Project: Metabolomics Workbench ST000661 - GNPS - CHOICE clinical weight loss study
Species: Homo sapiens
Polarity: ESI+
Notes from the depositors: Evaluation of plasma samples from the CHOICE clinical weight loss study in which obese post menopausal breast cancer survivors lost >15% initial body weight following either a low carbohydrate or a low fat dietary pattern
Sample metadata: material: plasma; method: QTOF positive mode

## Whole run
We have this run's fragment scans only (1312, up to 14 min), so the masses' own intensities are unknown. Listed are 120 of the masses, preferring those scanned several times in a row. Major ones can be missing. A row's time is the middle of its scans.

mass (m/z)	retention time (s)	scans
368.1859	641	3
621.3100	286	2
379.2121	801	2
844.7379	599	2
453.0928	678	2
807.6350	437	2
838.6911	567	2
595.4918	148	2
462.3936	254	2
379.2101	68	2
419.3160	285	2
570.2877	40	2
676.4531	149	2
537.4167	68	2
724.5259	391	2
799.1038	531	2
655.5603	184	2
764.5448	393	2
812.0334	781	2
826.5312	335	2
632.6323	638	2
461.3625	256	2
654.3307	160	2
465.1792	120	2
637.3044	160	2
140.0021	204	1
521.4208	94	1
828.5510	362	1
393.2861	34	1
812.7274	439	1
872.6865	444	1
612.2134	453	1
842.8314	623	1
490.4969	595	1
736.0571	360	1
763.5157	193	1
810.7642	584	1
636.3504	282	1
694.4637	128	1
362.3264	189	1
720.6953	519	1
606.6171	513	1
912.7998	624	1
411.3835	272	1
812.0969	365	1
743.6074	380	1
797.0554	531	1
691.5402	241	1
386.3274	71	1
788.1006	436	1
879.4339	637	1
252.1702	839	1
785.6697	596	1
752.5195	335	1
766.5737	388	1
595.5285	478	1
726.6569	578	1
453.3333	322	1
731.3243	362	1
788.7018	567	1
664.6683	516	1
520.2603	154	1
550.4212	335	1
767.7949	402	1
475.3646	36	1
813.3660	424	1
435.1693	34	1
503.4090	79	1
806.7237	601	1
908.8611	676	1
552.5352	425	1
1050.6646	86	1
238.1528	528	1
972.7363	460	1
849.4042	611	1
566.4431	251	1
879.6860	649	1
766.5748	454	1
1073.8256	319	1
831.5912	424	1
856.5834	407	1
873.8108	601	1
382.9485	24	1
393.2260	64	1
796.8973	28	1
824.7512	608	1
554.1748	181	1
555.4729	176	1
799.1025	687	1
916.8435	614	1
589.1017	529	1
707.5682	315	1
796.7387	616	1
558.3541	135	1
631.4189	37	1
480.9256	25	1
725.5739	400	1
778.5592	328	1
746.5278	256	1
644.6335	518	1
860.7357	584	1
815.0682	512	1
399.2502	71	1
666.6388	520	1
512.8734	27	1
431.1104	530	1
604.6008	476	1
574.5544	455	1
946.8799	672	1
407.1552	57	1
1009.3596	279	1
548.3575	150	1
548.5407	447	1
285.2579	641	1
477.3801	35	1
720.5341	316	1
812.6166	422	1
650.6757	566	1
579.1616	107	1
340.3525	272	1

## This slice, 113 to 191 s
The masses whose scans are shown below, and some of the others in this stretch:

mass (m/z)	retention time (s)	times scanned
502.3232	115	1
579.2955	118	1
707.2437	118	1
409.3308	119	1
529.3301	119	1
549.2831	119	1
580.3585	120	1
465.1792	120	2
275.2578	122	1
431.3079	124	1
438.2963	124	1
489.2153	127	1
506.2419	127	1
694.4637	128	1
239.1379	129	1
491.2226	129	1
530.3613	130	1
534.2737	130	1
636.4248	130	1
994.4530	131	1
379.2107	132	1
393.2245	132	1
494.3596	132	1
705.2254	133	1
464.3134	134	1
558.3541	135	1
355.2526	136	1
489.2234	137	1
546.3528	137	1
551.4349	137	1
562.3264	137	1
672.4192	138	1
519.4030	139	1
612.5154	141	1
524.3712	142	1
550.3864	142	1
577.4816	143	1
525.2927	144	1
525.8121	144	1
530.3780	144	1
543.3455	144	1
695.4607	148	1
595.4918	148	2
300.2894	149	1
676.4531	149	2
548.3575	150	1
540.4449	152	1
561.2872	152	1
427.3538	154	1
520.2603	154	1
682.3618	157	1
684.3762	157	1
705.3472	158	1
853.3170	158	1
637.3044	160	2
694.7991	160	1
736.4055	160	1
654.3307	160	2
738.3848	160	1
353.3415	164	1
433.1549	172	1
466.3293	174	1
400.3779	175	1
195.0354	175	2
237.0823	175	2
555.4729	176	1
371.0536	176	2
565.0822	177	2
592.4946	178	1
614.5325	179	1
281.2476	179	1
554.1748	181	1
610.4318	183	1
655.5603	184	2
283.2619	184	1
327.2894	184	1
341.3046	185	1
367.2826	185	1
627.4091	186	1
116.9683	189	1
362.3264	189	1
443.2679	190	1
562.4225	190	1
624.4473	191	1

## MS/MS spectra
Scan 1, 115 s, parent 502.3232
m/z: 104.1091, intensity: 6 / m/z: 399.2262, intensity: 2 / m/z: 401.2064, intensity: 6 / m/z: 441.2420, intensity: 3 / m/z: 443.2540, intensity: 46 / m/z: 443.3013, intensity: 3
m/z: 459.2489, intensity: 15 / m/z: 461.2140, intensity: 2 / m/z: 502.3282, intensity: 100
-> Likely the lipid LPC O-16:1 (C24H50NO6P, [M+Na]+).
Peak assignments:
502.3282 precursor
443.2540 C21H41NaO6P+
401.2064 C18H35NaO6P+
399.2262 C19H37NaO5P+

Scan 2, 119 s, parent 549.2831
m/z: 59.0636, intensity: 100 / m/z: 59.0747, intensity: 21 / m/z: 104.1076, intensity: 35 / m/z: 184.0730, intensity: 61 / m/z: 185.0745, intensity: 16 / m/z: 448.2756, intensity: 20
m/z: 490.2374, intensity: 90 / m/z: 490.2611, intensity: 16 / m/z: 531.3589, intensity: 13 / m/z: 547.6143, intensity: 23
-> Small ions: 104.1076 C5H14NO+. No confident formula. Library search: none.

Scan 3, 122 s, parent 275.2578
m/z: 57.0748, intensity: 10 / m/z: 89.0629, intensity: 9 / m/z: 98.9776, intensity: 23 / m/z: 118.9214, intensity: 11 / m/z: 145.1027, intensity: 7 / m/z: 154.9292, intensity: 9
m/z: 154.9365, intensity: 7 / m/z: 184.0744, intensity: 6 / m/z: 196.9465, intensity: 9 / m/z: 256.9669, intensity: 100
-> Best ion formula, uncertain: C16H35O3+. This spectrum alone may not be enough to confirm it. Some main peaks are unassigned, so the spectrum may be mixed.

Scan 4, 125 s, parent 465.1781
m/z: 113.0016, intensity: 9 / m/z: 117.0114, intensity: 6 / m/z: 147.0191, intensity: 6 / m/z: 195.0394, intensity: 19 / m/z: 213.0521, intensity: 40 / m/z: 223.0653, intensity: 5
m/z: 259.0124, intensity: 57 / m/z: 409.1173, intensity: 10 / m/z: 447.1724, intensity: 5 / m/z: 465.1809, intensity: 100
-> Mass differences fit C4H8 to 409.1173. No confident formula. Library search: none.

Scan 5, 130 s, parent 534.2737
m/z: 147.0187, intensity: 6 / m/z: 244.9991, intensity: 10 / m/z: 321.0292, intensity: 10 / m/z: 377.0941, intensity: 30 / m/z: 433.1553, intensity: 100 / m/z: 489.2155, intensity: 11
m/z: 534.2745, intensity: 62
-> Mass differences fit C2H7N to 489.2155. Formula candidates: C25H46NO7P2+, score 0.40. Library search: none.

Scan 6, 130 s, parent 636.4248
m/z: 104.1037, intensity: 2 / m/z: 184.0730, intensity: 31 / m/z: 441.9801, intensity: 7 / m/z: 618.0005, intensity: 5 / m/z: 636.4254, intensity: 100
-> Best ion formula, uncertain: C32H63NO9P+. Likely class: Glycerophospholipids.
Peak assignments:
636.4254 precursor
184.0730 C5H15NO4P+

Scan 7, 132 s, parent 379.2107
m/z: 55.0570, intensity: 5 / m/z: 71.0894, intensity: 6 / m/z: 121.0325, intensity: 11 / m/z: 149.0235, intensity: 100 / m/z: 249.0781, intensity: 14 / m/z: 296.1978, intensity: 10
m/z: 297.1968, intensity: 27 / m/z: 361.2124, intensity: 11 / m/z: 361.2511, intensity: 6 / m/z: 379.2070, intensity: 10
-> Likely formula C21H30O6 ([M+H]+, ion C21H31O6+). This scan alone may not settle the call.
Peak assignments:
149.0235 C8H5O3+

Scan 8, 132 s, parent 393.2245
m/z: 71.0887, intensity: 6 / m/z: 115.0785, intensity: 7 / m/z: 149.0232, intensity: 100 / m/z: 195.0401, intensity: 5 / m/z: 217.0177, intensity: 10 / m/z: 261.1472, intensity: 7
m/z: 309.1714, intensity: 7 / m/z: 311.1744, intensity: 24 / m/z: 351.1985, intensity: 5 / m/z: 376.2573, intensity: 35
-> Best ion formula, uncertain: C22H33O6+. This scan alone may not settle the call.
Peak assignments:
309.1714 C17H25O5+
149.0232 C8H5O3+

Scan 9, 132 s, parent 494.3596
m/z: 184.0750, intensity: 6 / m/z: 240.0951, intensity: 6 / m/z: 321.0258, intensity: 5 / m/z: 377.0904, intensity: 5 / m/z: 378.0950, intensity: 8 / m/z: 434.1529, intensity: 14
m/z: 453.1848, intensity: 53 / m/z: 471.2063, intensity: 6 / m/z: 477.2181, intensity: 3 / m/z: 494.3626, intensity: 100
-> Best ion formula, uncertain: C25H53NO6P+.

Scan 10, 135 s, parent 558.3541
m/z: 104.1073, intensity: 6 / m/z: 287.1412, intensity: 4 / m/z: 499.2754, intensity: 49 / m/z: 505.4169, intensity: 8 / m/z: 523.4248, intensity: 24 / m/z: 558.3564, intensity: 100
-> The ion is C27H54NNaO7P+. Another ion of the same compound would help confirm this.

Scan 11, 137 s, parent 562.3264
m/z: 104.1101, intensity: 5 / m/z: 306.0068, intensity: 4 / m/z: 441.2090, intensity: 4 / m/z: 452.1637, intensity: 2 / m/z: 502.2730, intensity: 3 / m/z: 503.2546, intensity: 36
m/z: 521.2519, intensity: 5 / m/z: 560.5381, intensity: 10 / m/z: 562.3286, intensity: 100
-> Likely the lipid LPC 18:0 (C26H54NO7P, [M+K]+). Another ion of the same compound would help confirm this.
Peak assignments:
562.3286 precursor
503.2546 C23H45KO7P+
502.2730 C23H46KNO6P+

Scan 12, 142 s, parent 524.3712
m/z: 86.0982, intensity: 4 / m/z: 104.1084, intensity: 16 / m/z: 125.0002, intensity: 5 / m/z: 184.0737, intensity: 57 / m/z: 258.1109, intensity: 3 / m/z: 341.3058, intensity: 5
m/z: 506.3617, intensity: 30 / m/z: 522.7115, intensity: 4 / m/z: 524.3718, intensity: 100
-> Comes out with scan 11, and the two masses fit one molecule, C26H54NO7P, as [M+K]+ there and [M+H]+ here. Fragments are those of a lysophosphatidylcholine. Mass fits LPC 18:0, C26H54NO7P, as [M+H]+.
Peak assignments:
524.3718 precursor
506.3617 C26H53NO6P+
341.3058 C21H41O3+
258.1109 C8H21NO6P+
184.0737 C5H15NO4P+
125.0002 C2H6O4P+

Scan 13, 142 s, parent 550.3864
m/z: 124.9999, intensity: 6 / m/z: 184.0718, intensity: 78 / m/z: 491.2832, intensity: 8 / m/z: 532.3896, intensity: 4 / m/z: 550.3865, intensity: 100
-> The ion is C28H57NO7P+. This scan alone may not settle the call.

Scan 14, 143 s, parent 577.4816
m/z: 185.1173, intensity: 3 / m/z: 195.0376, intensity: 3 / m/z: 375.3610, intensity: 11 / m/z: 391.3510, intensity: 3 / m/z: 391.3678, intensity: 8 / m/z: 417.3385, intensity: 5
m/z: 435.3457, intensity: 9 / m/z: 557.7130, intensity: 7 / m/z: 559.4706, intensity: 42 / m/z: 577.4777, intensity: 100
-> Mass differences fit H2O to 559.4706. Formula candidates: C36H65O5+, score 0.97. Top candidate: [M+H]+ of C36H64O5. If C36H65O5+: fragment formulas: 559.4706 C36H63O4+, 435.3457 C27H47O4+, 417.3385 C27H45O3+, 375.3610 C26H47O+, 185.1173 C10H17O3+. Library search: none.

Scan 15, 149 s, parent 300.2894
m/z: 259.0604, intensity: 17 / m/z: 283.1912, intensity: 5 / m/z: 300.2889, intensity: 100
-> The ion is C18H38NO2+. This scan alone may not settle the call.

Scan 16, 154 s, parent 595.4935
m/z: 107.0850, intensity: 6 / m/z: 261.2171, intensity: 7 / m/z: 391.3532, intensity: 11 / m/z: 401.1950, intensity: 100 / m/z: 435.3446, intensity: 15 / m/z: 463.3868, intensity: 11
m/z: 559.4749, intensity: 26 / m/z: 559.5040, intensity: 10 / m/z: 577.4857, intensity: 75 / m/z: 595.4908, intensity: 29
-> The ion is C36H67O6+. This scan alone may not settle the call.

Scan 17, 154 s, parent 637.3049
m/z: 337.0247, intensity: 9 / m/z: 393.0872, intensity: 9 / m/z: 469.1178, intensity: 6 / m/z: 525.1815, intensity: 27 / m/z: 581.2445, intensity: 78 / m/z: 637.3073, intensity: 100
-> Best ion formula, uncertain: C33H51O8P2+. Another ion of the same compound would help confirm this.
Peak assignments:
637.3073 precursor
581.2445 C29H43O8P2+
525.1815 C25H35O8P2+
469.1178 C21H27O8P2+
393.0872 C15H23O8P2+
337.0247 C11H15O8P2+

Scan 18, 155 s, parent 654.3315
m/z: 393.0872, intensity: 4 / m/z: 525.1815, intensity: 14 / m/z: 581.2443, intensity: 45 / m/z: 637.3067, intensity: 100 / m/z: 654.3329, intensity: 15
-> Tentatively CC(C)(C)c1ccc(OP2(=O)OCC3(CO2)COP(=O)(Oc2ccc(C(C)(C)C)cc2C(C)(C)C)OC3)c(C(C)(C)C)c1 (C33H50O8P2, [M+NH4]+).
Chance of each structure for C33H50O8P2 [M+NH4]+:
0.63 CC(C)(C)c1ccc(OP2(=O)OCC3(CO2)COP(=O)(Oc2ccc(C(C)(C)C)cc2C(C)(C)C)OC3)c(C(C)(C)C)c1
0.37 something else
Peak assignments:
654.3329 precursor
637.3067 C33H51O8P2+
581.2443 C29H43O8P2+
525.1815 C25H35O8P2+
393.0872 C15H23O8P2+

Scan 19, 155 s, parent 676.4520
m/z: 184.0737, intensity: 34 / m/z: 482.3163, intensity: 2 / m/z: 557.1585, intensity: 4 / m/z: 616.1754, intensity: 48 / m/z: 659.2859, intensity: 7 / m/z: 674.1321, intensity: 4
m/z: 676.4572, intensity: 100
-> Best ion formula, uncertain: C35H67NO9P+.

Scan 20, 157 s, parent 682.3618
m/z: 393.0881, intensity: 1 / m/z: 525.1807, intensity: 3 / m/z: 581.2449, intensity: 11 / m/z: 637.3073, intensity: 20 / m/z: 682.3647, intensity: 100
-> Mass differences fit C2H7N to 637.3073. Formula candidates: C31H56NO15+, score 0.38. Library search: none.

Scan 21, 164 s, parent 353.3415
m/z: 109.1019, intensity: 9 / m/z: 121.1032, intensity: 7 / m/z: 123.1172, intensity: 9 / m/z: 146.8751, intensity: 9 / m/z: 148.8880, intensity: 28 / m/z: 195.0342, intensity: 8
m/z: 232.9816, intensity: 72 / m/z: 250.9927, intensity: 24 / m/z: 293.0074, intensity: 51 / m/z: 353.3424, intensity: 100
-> Small ions: 123.1172 C9H15+, 109.1019 C8H13+. No confident formula. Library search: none.

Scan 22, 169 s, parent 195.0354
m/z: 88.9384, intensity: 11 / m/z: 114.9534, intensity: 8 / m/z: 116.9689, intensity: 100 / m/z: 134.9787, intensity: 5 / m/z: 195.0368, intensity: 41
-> Reads as inorganic or metal-containing ion.

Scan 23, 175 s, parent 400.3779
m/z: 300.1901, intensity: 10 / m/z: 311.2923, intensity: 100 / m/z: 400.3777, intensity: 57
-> The ion is C24H50NO3+.

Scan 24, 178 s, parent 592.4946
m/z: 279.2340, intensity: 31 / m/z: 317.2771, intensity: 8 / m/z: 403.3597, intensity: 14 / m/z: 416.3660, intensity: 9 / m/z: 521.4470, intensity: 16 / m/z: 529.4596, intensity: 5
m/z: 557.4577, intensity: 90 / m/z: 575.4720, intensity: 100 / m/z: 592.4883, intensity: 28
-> Best ion formula, uncertain: C36H66NO5+. Another ion of the same compound would help confirm this.

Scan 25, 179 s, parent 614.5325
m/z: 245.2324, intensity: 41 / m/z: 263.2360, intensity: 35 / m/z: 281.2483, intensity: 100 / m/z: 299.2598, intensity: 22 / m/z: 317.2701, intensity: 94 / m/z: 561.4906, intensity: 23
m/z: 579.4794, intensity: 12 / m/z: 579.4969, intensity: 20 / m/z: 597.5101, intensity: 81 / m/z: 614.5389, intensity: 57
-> Likely formula C36H68O6 ([M+NH4]+, ion C36H72NO6+).
Peak assignments:
614.5389 precursor
597.5101 C36H69O6+
579.4969 C36H67O5+
561.4906 C36H65O4+
317.2701 C18H37O4+
299.2598 C18H35O3+
281.2483 C18H33O2+

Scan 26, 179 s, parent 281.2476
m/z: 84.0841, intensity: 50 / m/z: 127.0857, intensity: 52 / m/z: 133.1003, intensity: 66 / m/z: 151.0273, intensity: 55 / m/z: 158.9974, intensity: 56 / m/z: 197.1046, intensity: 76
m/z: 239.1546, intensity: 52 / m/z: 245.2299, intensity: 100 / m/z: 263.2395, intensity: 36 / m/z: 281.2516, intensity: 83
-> Best ion formula, uncertain: C18H33O2+.

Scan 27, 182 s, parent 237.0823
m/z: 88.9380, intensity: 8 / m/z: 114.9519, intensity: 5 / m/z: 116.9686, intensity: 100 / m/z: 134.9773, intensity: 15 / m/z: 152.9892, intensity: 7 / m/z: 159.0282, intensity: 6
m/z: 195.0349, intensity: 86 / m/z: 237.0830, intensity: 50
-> Reads as inorganic or metal-containing ion.

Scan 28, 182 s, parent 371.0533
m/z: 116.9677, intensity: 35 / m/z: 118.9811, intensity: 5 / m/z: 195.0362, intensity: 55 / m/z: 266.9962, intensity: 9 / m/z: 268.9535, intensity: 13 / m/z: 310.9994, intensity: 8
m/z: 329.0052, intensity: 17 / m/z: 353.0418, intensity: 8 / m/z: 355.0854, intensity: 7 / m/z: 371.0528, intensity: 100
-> Reads as metal adduct ion.

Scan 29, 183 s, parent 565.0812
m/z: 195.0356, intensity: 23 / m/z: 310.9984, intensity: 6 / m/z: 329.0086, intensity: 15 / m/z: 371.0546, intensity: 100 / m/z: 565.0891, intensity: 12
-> Formula candidates: C27H22N2O8PS+, score 0.11. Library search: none.

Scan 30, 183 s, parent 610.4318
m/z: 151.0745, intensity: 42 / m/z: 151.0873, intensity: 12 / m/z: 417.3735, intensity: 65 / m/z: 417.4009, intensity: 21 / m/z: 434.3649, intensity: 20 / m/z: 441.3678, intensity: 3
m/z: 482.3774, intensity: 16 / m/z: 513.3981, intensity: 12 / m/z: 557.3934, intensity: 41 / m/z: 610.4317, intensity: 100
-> Best ion formula, uncertain: C34H60NO8+. Likely class: Prenol lipids. This scan alone may not settle the call.
Peak assignments:
610.4317 precursor
557.3934 C30H55NO8+•
482.3774 C32H50O3+•
434.3649 C27H48NO3+
417.3735 C28H49O2+

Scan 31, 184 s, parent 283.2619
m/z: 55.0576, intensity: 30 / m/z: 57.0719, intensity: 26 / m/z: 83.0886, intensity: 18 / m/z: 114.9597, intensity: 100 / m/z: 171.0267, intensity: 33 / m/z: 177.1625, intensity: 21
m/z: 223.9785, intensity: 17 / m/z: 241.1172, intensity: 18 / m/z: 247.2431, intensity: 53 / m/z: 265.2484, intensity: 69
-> The ion is C18H35O2+. Some main peaks are unassigned, so the spectrum may be mixed.

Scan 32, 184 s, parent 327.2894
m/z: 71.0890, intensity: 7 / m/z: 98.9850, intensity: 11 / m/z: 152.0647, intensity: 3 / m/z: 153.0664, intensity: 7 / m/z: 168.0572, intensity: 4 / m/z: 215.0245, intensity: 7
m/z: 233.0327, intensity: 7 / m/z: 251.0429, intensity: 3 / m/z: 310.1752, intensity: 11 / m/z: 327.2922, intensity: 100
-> No confident formula. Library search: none.

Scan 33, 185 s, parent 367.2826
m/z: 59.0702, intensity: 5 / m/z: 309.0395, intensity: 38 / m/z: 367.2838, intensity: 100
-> The ion is C20H40NaO4+. Another ion of the same compound would help confirm this.

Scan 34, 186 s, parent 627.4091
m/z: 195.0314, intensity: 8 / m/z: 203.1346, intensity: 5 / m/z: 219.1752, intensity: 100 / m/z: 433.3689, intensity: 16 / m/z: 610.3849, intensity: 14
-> Mass differences fit NH3 to 610.3849. Formula candidates: C39H55N4OS+, score 0.10. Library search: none.

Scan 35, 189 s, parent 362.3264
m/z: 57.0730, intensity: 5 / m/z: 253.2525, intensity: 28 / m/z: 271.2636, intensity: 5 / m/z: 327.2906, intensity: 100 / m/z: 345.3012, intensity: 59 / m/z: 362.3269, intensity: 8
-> Likely the lipid MG 17:0 (C20H40O4, [M+NH4]+).
Peak assignments:
362.3269 precursor
345.3012 C20H41O4+
327.2906 C20H39O3+
271.2636 C17H35O2+
253.2525 C17H33O+

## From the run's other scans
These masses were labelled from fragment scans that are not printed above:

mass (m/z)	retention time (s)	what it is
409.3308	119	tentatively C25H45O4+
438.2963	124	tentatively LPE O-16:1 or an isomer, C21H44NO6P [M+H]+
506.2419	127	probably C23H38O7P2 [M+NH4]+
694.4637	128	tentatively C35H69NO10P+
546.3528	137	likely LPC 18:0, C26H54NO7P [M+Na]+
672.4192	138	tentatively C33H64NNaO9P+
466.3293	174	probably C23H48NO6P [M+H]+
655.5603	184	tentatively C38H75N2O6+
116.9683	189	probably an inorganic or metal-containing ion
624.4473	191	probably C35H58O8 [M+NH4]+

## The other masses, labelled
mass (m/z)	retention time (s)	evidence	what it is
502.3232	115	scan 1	likely LPC O-16:1, C24H50NO6P [M+Na]+
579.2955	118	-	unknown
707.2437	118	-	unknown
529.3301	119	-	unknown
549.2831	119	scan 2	unknown
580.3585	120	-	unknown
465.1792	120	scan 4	unknown
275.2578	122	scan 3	tentatively C16H35O3+ (the spectrum may be mixed)
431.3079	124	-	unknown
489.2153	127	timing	probably [M+H]+ of the molecule that gives 506.2419 (C23H38O7P2)
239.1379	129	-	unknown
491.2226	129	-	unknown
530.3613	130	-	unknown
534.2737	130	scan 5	unknown
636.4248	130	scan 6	tentatively C32H63NO9P+
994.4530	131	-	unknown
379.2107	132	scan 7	probably C21H30O6 [M+H]+
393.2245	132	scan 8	tentatively C22H33O6+
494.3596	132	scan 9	tentatively C25H53NO6P+
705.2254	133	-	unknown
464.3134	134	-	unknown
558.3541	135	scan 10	probably C27H54NNaO7P+
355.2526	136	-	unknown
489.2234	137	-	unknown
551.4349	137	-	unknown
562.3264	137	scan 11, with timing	probably [M+K]+ of the molecule that gives 524.3712 (LPC 18:0)
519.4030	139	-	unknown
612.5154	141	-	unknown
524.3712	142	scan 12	LPC 18:0, C26H54NO7P [M+H]+
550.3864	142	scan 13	probably C28H57NO7P+
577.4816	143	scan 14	unknown
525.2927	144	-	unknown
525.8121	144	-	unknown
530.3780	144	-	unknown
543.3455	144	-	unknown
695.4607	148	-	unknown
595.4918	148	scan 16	probably C36H67O6+
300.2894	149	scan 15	probably C18H38NO2+
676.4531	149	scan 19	tentatively C35H67NO9P+
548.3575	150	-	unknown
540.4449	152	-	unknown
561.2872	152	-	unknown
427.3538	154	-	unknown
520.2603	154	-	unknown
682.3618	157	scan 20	unknown
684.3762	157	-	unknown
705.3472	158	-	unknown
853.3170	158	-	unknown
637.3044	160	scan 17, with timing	probably [M+H]+ of the molecule that gives 654.3307 (C33H50O8P2), usually a lab contaminant
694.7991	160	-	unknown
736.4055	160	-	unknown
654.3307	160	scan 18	tentatively CC(C)(C)c1ccc(OP2(=O)OCC3(CO2)COP(=O)(Oc2ccc(C(C)(C)C)cc2C(C)(C)C)OC3)c(C(C)(C)C)c1, C33H50O8P2 [M+NH4]+, usually a lab contaminant
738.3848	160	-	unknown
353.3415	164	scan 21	unknown
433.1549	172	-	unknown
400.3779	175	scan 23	probably C24H50NO3+
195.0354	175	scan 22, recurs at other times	probably an inorganic or metal-containing ion (perhaps background, or a peak's tail)
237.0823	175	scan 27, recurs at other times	probably an inorganic or metal-containing ion (perhaps background, or a peak's tail)
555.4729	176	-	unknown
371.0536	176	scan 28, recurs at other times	probably a metal adduct ion (perhaps background, or a peak's tail)
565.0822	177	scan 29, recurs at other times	unknown (perhaps background, or a peak's tail)
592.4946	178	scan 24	tentatively C36H66NO5+
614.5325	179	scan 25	probably C36H68O6 [M+NH4]+
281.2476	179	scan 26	tentatively C18H33O2+
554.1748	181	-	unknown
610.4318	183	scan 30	tentatively C34H60NO8+
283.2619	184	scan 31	probably C18H35O2+ (the spectrum may be mixed)
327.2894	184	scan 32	unknown
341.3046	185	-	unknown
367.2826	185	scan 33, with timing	probably [M+Na]+ of the molecule that gives 362.3264 (likely MG 17:0)
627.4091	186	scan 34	unknown
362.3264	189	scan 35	likely MG 17:0, C20H40O4 [M+NH4]+
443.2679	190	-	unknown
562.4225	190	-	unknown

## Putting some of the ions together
- At 127 s, 2 masses probably come from one molecule, C23H38O7P2: 506.2419 [M+NH4]+ and 489.2153 [M+H]+.
- At 142 s, 2 masses probably come from one molecule, LPC 18:0 (C26H54NO7P): 524.3712 [M+H]+ and 562.3264 [M+K]+.
- At 160 s, 2 masses probably come from one molecule, tentatively CC(C)(C)c1ccc(OP2(=O)OCC3(CO2)COP(=O)(Oc2ccc(C(C)(C)C)cc2C(C)(C)C)OC3)c(C(C)(C)C)c1 (C33H50O8P2), usually a lab contaminant: 654.3307 [M+NH4]+ and 637.3044 [M+H]+.
- At 189 s, 2 masses probably come from one molecule, likely MG 17:0 (C20H40O4): 362.3264 [M+NH4]+ and 367.2826 [M+Na]+.